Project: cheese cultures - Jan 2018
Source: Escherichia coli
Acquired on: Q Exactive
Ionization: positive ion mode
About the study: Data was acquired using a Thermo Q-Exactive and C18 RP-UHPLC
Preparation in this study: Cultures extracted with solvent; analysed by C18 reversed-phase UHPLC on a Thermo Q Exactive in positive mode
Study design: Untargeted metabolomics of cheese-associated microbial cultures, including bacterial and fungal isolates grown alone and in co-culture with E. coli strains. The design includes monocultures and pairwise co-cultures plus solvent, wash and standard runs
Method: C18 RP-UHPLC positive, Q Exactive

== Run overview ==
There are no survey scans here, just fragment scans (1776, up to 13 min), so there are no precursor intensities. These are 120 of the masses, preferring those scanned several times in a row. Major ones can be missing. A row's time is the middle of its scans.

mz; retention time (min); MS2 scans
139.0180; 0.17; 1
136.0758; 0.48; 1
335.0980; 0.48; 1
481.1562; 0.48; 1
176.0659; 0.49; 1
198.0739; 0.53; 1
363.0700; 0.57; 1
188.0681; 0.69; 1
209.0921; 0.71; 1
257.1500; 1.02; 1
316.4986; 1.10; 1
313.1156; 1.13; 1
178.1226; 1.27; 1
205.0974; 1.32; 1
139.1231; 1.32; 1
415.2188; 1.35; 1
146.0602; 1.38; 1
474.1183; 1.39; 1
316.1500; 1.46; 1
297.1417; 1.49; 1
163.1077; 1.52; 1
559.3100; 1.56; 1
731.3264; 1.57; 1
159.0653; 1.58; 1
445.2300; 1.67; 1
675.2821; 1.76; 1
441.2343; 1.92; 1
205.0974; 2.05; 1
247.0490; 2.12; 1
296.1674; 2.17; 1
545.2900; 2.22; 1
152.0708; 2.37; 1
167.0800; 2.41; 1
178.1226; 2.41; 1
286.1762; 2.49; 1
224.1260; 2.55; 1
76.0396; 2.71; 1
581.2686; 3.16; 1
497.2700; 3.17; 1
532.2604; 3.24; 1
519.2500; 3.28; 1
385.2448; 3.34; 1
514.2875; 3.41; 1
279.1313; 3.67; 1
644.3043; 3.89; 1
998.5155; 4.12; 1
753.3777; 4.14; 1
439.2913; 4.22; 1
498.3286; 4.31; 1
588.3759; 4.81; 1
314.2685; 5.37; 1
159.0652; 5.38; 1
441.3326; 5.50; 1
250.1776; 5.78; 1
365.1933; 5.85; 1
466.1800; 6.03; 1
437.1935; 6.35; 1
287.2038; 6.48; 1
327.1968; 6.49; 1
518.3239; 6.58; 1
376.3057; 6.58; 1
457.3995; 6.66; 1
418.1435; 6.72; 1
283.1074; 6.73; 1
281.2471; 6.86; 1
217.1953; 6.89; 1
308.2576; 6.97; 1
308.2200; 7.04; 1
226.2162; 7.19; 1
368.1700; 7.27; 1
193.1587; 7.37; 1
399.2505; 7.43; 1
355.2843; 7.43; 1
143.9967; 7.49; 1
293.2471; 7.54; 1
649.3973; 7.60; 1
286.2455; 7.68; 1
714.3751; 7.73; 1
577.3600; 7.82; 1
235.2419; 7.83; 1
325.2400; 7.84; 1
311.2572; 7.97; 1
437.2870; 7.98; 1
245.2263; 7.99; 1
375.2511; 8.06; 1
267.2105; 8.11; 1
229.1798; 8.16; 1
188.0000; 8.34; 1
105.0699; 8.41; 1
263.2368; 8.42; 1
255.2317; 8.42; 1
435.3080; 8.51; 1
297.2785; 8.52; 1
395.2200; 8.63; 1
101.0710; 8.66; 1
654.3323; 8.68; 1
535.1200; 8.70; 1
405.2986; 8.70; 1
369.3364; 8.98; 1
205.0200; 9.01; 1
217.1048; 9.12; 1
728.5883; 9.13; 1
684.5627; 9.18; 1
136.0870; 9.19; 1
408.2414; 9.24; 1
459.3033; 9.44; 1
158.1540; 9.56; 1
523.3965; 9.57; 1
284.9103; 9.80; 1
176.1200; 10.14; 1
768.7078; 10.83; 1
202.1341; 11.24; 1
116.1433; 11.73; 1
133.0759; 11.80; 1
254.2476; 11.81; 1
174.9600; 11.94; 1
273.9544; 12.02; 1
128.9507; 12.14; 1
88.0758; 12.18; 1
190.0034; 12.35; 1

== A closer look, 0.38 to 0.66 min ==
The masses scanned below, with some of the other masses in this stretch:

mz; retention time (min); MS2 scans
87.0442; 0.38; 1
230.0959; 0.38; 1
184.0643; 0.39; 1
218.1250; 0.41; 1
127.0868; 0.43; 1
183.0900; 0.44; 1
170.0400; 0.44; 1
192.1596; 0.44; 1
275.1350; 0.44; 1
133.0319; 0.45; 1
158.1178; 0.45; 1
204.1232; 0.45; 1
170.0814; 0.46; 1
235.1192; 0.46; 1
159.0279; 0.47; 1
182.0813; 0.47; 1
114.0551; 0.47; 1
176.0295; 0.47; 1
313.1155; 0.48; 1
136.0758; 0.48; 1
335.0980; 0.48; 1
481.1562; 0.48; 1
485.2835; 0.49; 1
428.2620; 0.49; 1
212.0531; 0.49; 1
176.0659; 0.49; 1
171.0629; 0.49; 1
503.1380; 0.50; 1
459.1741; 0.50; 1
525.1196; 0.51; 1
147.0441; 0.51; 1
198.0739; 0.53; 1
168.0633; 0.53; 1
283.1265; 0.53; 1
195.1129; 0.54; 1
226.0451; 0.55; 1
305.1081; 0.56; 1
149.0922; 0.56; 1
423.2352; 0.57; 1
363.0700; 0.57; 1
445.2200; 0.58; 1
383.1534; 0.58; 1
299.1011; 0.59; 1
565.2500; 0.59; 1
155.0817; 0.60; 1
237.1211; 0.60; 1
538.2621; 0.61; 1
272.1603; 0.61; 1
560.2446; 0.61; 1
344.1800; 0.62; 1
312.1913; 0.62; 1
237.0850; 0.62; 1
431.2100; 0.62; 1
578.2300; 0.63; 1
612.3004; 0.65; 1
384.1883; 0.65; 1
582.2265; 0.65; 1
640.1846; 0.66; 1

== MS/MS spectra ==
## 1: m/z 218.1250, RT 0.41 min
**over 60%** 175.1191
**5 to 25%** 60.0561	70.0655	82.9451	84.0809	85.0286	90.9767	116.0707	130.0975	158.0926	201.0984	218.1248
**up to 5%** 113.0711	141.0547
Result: Ion C7H16N5O3+, likely [M+H]+ of C7H15N5O3; structure open.
Chance of each structure for C7H15N5O3 [M+H]+:
- NC(=O)NC(CCCN=C(N)N)C(=O)O 0.49
- not listed 0.51
Peak assignments:
- 70.0655 = C4H8N+
- 84.0809 = C5H10N+
- 85.0286 = C4H5O2+
- 113.0711 = C5H9N2O+
- 116.0707 = C5H10NO2+
- 130.0975 = C5H12N3O+
- 158.0926 = C6H12N3O2+
- 175.1191 = C6H15N4O2+
- 201.0984 = C7H13N4O3+
- 218.1248 = C7H16N5O3+ (precursor)

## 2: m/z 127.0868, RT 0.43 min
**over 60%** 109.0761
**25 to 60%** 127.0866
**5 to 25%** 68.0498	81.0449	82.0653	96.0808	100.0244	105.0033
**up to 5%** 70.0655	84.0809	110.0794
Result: The ion is C6H11N2O+.
Peak assignments:
- 68.0498 = C4H6N+
- 70.0655 = C4H8N+
- 81.0449 = C4H5N2+
- 82.0653 = C5H8N+
- 109.0761 = C6H9N2+
- 127.0866 = C6H11N2O+ (precursor)

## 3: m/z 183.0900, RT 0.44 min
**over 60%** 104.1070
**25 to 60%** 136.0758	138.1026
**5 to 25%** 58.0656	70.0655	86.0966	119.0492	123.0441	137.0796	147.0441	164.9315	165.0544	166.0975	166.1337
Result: By mass alone: 136.0758 C8H10NO+, 123.0441 C7H7O2+, 104.1070 C5H14NO+, 86.0966 C5H12N+, 70.0655 C4H8N+, 58.0656 C3H8N+. Possible markers: 136.0758 (tyrosine immonium), 104.1070 (choline). Formula: undetermined. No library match.

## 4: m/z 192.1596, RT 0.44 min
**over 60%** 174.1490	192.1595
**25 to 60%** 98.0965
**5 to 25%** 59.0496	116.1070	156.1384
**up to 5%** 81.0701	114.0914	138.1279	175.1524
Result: C9H21NO3, seen as [M+H]+. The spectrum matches Triisopropanolamine, CC(O)CN(CC(C)O)CC(C)O (MSI level 2).
Peak assignments:
- 59.0496 = C3H7O+
- 81.0701 = C6H9+
- 98.0965 = C6H12N+
- 114.0914 = C6H12NO+
- 116.1070 = C6H14NO+
- 138.1279 = C9H16N+
- 156.1384 = C9H18NO+
- 174.1490 = C9H20NO2+
- 192.1595 = C9H22NO3+ (precursor)

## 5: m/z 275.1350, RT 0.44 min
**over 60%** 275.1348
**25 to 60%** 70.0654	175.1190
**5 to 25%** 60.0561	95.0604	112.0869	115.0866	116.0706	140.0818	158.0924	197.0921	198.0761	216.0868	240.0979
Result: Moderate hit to 5-carbamimidamido-2-(3-carboxypropanoylamino)pentanoic acid, N=C(N)NCCCC(NC(=O)CCC(=O)O)C(=O)O; C10H18N4O5 as [M+H]+. The formula is firmer than the structure. (Organic acids and derivatives > Carboxylic acids and derivatives).
Peak assignments:
- 70.0654 = C4H8N+
- 95.0604 = C5H7N2+
- 112.0869 = C5H10N3+
- 116.0706 = C5H10NO2+
- 140.0818 = C6H10N3O+
- 158.0924 = C6H12N3O2+
- 175.1190 = C6H15N4O2+
- 197.0921 = C9H13N2O3+
- 198.0761 = C9H12NO4+
- 216.0868 = C9H14NO5+
- 240.0979 = C10H14N3O4+
- 275.1348 = C10H19N4O5+ (precursor)

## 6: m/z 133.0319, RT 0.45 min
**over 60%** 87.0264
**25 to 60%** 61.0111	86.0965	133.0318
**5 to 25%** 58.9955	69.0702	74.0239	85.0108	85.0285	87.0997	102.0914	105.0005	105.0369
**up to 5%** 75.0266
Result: Precursor loses CH2O2 to 87.0264, CH4S to 85.0285. By mass alone: 85.0285 C4H5O2+, 69.0702 C5H9+. Formula: undetermined. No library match.

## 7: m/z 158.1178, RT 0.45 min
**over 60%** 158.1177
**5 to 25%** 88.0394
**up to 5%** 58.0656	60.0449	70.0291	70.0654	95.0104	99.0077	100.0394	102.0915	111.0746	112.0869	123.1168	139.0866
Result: The ion is C8H16NO2+.
Peak assignments:
- 58.0656 = C3H8N+
- 60.0449 = C2H6NO+
- 70.0291 = C3H4NO+
- 70.0654 = C4H8N+
- 88.0394 = C3H6NO2+
- 100.0394 = C4H6NO2+
- 102.0915 = C5H12NO+
- 158.1177 = C8H16NO2+ (precursor)

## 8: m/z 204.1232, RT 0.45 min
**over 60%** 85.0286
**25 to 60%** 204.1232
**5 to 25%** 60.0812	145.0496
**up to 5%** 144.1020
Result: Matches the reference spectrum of Acetylcarnitine. Formula C9H18NO4, ion [M]+, structure C(=O)(O)CC(C[N+](C)(C)C)OC(C)=O. Isomers are not excluded.
Peak assignments:
- 60.0812 = C3H10N+ protonated trimethylamine
- 85.0286 = C4H5O2+ acylcarnitine marker
- 144.1020 = C7H14NO2+
- 145.0496 = C6H9O4+ (*CC(CC(=O)O)OC(C)=O)
- 204.1232 = C9H18NO4+ (precursor)

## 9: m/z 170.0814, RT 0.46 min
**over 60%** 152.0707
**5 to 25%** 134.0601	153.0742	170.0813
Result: Likely pyridoxine, Cc1ncc(CO)c(CO)c1O (C8H11NO3, [M+H]+). Class: Pyridines and derivatives.
Chance of each structure for C8H11NO3 [M+H]+:
- pyridoxine, Cc1ncc(CO)c(CO)c1O 0.80
- not listed 0.20
Peak assignments:
- 134.0601 = C8H8NO+
- 152.0707 = C8H10NO2+
- 170.0813 = C8H12NO3+ (precursor)

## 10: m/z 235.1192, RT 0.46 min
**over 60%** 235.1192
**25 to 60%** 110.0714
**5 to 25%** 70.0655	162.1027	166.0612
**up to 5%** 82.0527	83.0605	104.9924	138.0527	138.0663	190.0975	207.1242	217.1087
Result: Level 2: Cyclo(his-pro) | C11H14N4O2 | [M+H]+ | O=C1NC(Cc2cnc[nH]2)C(=O)N2CCCC12 Regioisomers cannot be ruled out by MS2. Compound class: Organic acids and derivatives > Carboxylic acids and derivatives.
Peak assignments:
- 70.0655 = C4H8N+
- 110.0714 = C5H8N3+
- 138.0663 = C6H8N3O+
- 162.1027 = C9H12N3+
- 166.0612 = C7H8N3O2+
- 190.0975 = C10H12N3O+
- 207.1242 = C10H15N4O+
- 217.1087 = C11H13N4O+
- 235.1192 = C11H15N4O2+ (precursor)

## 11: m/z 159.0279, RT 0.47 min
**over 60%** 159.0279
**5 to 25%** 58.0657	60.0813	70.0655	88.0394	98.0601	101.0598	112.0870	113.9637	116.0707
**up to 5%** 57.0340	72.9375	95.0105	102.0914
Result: By mass alone: 57.0340 C3H5O+. Formula: undetermined. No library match.

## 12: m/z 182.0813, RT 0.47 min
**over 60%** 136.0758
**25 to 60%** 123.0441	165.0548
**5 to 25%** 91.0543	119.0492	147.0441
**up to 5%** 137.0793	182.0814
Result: C9H11NO3, seen as [M+H]+. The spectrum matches Tyrosine, NC(Cc1ccc(O)cc1)C(=O)O (MSI level 2). (Organic acids and derivatives / Carboxylic acids and derivatives).
Peak assignments:
- 91.0543 = C7H7+
- 119.0492 = C8H7O+
- 123.0441 = C7H7O2+
- 136.0758 = C8H10NO+
- 147.0441 = C9H7O2+
- 165.0548 = C9H9O3+
- 182.0814 = C9H12NO3+ (precursor)

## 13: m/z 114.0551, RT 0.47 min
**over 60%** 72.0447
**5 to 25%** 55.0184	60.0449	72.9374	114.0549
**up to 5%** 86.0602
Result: The ion is C5H8NO2+. Possibly formed in the source.
Peak assignments:
- 55.0184 = C3H3O+
- 60.0449 = C2H6NO+
- 72.0447 = C3H6NO+
- 114.0549 = C5H8NO2+ (precursor)

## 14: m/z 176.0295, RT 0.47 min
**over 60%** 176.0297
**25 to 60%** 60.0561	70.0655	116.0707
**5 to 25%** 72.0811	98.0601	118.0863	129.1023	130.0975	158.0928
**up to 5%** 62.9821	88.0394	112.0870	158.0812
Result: Formula: undetermined. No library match.

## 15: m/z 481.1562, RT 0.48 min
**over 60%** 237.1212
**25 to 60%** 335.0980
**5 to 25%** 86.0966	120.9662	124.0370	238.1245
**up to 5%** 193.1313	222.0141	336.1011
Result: Precursor loses C6H10O4 to 335.0980. By mass alone: 86.0966 C5H12N+. Formula: undetermined. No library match.

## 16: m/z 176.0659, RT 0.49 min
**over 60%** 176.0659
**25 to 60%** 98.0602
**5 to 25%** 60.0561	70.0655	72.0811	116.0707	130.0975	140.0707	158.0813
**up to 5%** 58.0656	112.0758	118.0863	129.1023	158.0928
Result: By mass alone: 98.0602 C5H8NO+. Tentative formulas, best first: C5H10N3O4+, score 0.13. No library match.

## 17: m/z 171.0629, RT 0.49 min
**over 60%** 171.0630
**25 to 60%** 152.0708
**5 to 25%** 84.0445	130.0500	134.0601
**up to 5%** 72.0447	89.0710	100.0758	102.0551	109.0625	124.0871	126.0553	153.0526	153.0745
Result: Tentative composition C6H12NaO4+. The call may need more than this one scan.

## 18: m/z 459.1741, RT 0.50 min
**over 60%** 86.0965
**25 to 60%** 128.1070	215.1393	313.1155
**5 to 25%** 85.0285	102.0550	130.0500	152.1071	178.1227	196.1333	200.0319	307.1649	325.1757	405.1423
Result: Precursor loses 3 H2O to 405.1423, C6H10O4 to 313.1155. By mass alone: 152.1071 C9H14NO+, 130.0500 C5H8NO3+, 128.1070 C7H14NO+, 102.0550 C4H8NO2+, 86.0965 C5H12N+, 85.0285 C4H5O2+. Possible markers: 86.0965 (leucine or isoleucine immonium). Tentative formulas, best first: C21H28N2NaO8+, score 0.16. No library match.

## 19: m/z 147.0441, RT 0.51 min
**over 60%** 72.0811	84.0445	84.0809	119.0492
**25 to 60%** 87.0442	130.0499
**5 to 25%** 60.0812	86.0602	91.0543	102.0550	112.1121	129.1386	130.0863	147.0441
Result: Precursor loses CO to 119.0492. By mass alone: 91.0543 C7H7+, 86.0602 C4H8NO+, 84.0809 C5H10N+, 84.0445 C4H6NO+, 72.0811 C4H10N+. Possible markers: 84.0809 (lysine or pipecolate immonium), 84.0445 (glutamate or glutamine fragment). Formula: undetermined. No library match.

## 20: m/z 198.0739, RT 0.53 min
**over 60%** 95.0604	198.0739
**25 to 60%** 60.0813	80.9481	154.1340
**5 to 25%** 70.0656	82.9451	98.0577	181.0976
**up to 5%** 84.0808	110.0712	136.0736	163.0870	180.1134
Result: Tentative composition C7H13NNaO4+. The call may need more than this one scan. Much of the strong signal is not assigned to this ion.

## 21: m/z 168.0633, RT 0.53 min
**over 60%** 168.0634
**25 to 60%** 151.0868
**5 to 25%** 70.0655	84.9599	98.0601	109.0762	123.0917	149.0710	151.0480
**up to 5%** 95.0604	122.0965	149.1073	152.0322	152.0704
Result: The ion is C6H11NNaO3+. This ion alone may not settle the call.

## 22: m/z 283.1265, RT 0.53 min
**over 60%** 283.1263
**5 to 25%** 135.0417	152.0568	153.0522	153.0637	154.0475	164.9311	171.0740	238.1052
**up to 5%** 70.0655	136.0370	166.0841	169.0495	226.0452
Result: Likely CC(=CC(=O)N(O)CCCC(N)C(=O)O)CCO (C11H20N2O5, [M+Na]+). Class: Carboxylic acids and derivatives.
Chance of each structure for C11H20N2O5 [M+Na]+:
- CC(=CC(=O)N(O)CCCC(N)C(=O)O)CCO 0.70
- not listed 0.30
Peak assignments:
- 70.0655 = C4H8N+
- 135.0417 = C6H8NaO2+
- 136.0370 = C5H7NNaO2+
- 153.0522 = C6H10NaO3+
- 153.0637 = C5H10N2NaO2+
- 154.0475 = C5H9NNaO3+
- 166.0841 = C7H13NNaO2+
- 169.0495 = C8H9O4+
- 171.0740 = C5H12N2NaO3+
- 238.1052 = C10H17NNaO4+
- 283.1263 = C11H20N2NaO5+ (precursor)

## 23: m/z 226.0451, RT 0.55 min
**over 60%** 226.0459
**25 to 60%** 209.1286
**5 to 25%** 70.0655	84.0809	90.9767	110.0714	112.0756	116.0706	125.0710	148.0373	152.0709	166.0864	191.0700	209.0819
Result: Elutes with scan 12, and the two masses fit one molecule, C9H11NO3, as [M+H]+ there and [M+2Na-H]+ here. From this scan alone: Formula: undetermined. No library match.

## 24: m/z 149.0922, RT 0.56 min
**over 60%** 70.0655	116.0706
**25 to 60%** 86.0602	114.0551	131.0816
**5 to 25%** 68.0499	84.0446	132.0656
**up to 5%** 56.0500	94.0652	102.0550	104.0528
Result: [M+H]+ of C5H12N2O3; best candidate, uncertain: NC(CCCNO)C(=O)O. Class: Carboxylic acids and derivatives.
Chance of each structure for C5H12N2O3 [M+H]+:
- NC(CCCNO)C(=O)O 0.64
- not listed 0.36
Peak assignments:
- 68.0499 = C4H6N+
- 70.0655 = C4H8N+
- 84.0446 = C4H6NO+
- 86.0602 = C4H8NO+
- 114.0551 = C5H8NO2+
- 131.0816 = C5H11N2O2+
- 132.0656 = C5H10NO3+

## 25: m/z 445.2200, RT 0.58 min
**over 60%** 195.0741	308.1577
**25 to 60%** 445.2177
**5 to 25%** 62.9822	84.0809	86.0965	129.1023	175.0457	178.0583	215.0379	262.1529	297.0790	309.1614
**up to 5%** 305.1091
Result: By mass alone: 129.1023 C6H13N2O+, 86.0965 C5H12N+, 84.0809 C5H10N+. Formula: undetermined. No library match.

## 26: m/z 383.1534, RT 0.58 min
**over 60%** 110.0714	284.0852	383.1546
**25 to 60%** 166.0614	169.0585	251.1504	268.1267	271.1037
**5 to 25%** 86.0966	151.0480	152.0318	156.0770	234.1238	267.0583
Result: Ion C14H24N4NaO7+, likely [M+Na]+ of C14H24N4O7; structure open. This ion alone may not settle the call.
Peak assignments:
- 86.0966 = C5H12N+
- 110.0714 = C5H8N3+
- 151.0480 = C5H8N2NaO2+
- 152.0318 = C5H7NNaO3+
- 156.0770 = C6H10N3O2+
- 166.0614 = C7H8N3O2+
- 169.0585 = C5H10N2NaO3+
- 234.1238 = C12H16N3O2+
- 251.1504 = C12H19N4O2+
- 267.0583 = C9H12N2NaO6+
- 268.1267 = C10H19N3NaO4+
- 271.1037 = C10H15N4O5+
- 284.0852 = C9H15N3NaO6+
- 383.1546 = C14H24N4NaO7+ (precursor)

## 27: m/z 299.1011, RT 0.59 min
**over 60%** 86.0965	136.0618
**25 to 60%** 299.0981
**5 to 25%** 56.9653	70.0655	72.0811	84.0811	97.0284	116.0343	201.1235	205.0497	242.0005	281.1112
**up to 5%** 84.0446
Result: Elutes with scan 22, and the two masses fit one molecule, C11H20N2O5, as [M+Na]+ there and [M+K]+ here. From this scan alone: Precursor loses H3PO4 to 201.1235. By mass alone: 136.0618 C5H6N5+, 116.0343 C4H6NO3+, 97.0284 C5H5O2+, 86.0965 C5H12N+, 84.0811 C5H10N+, 72.0811 C4H10N+, 70.0655 C4H8N+. Possible markers: 136.0618 (protonated adenine), 86.0965 (leucine or isoleucine immonium), 70.0655 (proline immonium). Formula: undetermined. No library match.

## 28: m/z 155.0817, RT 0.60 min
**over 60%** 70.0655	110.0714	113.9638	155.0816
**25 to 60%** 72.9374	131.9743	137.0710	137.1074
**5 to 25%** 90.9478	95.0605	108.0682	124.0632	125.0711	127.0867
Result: Ion C7H11N2O2+, likely [M+H]+ of C7H10N2O2; structure open.

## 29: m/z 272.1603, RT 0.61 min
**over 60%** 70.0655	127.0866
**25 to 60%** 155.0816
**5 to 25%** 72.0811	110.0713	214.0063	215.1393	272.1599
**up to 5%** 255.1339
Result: [M+H]+ of C12H21N3O4; a weak lead is Gly-Pro-Val, CC(C)C(NC(=O)C1CCCN1C(=O)CN)C(=O)O or something close to it. Class: Polypeptides.
Peak assignments:
- 70.0655 = C4H8N+
- 72.0811 = C4H10N+
- 110.0713 = C5H8N3+
- 127.0866 = C6H11N2O+
- 155.0816 = C7H11N2O2+
- 215.1393 = C10H19N2O3+
- 272.1599 = C12H22N3O4+ (precursor)

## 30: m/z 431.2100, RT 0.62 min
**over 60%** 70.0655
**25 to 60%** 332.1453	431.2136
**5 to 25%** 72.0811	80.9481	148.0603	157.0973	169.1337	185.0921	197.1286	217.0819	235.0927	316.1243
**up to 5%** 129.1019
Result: By mass alone: 169.1337 C9H17N2O+, 157.0973 C7H13N2O2+, 72.0811 C4H10N+, 70.0655 C4H8N+. Possible markers: 70.0655 (proline immonium). Formula: undetermined. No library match.

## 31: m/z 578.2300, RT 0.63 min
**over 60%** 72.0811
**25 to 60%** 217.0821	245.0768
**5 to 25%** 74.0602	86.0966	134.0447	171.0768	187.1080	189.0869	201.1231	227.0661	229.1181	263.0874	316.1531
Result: Ion C22H36N5O13+, likely [M+H]+ of C22H35N5O13; structure open. Class: Carboxylic acids and derivatives.
Chance of each structure for C22H35N5O13 [M+H]+:
- CC(C)C(NC(=O)C(CC(=O)O)NC(=O)C(N)C(C)O)C(=O)NC(CCC(=O)O)C(=O)NC(CC(=O)O)C(=O)O (in silico) 0.13
- CC(C)C(NC(=O)C(CCC(=O)O)NC(=O)C(N)CO)C(=O)NC(CCC(=O)O)C(=O)NC(CC(=O)O)C(=O)O (in silico) 0.03
- not listed 0.84
Peak assignments:
- 72.0811 = C4H10N+
- 74.0602 = C3H8NO+
- 86.0966 = C5H12N+
- 134.0447 = C4H8NO4+
- 171.0768 = C7H11N2O3+
- 187.1080 = C8H15N2O3+
- 189.0869 = C7H13N2O4+
- 201.1231 = C9H17N2O3+
- 217.0821 = C8H13N2O5+
- 227.0661 = C9H11N2O5+
- 229.1181 = C10H17N2O4+
- 245.0768 = C9H13N2O6+
- 263.0874 = C9H15N2O7+

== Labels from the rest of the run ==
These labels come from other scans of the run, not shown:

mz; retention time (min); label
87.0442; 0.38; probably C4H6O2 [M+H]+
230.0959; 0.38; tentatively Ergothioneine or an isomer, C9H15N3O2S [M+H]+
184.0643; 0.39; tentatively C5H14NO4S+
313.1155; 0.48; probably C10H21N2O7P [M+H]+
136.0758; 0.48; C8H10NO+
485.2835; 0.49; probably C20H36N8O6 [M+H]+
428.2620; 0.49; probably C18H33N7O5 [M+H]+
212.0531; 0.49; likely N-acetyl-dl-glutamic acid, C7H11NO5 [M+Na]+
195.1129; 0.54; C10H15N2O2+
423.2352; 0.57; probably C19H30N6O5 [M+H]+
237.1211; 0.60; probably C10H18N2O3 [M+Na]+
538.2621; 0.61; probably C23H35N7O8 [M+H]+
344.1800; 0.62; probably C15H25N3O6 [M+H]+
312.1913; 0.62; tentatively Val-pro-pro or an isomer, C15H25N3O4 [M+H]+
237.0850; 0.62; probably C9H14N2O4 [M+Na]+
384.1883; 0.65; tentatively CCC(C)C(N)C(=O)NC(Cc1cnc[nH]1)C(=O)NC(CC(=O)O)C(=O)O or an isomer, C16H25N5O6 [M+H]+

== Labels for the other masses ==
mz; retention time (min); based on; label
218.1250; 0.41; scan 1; probably C7H15N5O3 [M+H]+
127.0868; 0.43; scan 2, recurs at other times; C6H11N2O+ (perhaps background, or a peak's tail)
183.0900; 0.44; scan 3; unknown
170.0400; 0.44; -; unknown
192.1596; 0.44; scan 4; putatively Triisopropanolamine, C9H21NO3 [M+H]+, usually a lab contaminant
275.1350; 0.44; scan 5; tentatively 5-carbamimidamido-2-(3-carboxypropanoylamino)pentanoic acid or an isomer, C10H18N4O5 [M+H]+
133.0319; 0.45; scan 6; unknown
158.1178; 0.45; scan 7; C8H16NO2+
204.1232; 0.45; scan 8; putatively Acetylcarnitine, C9H18NO4 [M]+
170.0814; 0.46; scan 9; likely pyridoxine, C8H11NO3 [M+H]+
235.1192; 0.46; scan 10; putatively Cyclo(his-pro), C11H14N4O2 [M+H]+
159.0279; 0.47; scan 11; unknown
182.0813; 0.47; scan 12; putatively Tyrosine, C9H11NO3 [M+H]+
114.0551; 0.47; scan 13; C5H8NO2+
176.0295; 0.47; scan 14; unknown
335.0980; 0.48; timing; probably [M+Na]+ of the molecule that gives 313.1155 (C10H21N2O7P)
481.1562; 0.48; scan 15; unknown
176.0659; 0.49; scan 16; unknown
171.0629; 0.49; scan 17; tentatively C6H12NaO4+
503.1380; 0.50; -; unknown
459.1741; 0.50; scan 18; unknown
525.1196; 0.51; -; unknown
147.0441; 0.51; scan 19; unknown
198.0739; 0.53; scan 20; tentatively C7H13NNaO4+ (the spectrum may be mixed)
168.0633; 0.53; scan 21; probably C6H11NNaO3+
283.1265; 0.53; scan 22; likely CC(=CC(=O)N(O)CCCC(N)C(=O)O)CCO, C11H20N2O5 [M+Na]+
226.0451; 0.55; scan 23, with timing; probably [M+2Na-H]+ of the molecule that gives 182.0813 (putatively Tyrosine)
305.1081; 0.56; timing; probably [M+2Na-H]+ of the molecule that gives 283.1265 (likely CC(=CC(=O)N(O)CCCC(N)C(=O)O)CCO)
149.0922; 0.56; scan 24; tentatively NC(CCCNO)C(=O)O, C5H12N2O3 [M+H]+
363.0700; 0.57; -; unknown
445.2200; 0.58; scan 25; unknown
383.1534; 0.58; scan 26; probably C14H24N4O7 [M+Na]+
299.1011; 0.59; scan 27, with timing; probably [M+K]+ of the molecule that gives 283.1265 (likely CC(=CC(=O)N(O)CCCC(N)C(=O)O)CCO)
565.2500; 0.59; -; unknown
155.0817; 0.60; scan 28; probably C7H10N2O2 [M+H]+
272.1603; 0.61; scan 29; tentatively Gly-Pro-Val or an isomer, C12H21N3O4 [M+H]+
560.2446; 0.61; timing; probably [M+Na]+ of the molecule that gives 538.2621 (C23H35N7O8)
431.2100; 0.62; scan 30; unknown
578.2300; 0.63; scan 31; probably C22H35N5O13 [M+H]+
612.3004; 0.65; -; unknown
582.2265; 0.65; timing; probably [M+2Na-H]+ of the molecule that gives 538.2621 (C23H35N7O8)
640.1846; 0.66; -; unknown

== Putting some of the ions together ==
- At 0.47 min, 2 masses probably come from one molecule, putatively Tyrosine (C9H11NO3): 182.0813 [M+H]+ and 226.0451 [M+2Na-H]+.
- At 0.48 min, 2 masses probably come from one molecule, C10H21N2O7P: 313.1155 [M+H]+ and 335.0980 [M+Na]+.
- At 0.53 min, 3 masses probably come from one molecule, likely CC(=CC(=O)N(O)CCCC(N)C(=O)O)CCO (C11H20N2O5): 283.1265 [M+Na]+, 299.1011 [M+K]+ and 305.1081 [M+2Na-H]+.
- At 0.61 min, 3 masses probably come from one molecule, C23H35N7O8: 538.2621 [M+H]+, 560.2446 [M+Na]+ and 582.2265 [M+2Na-H]+.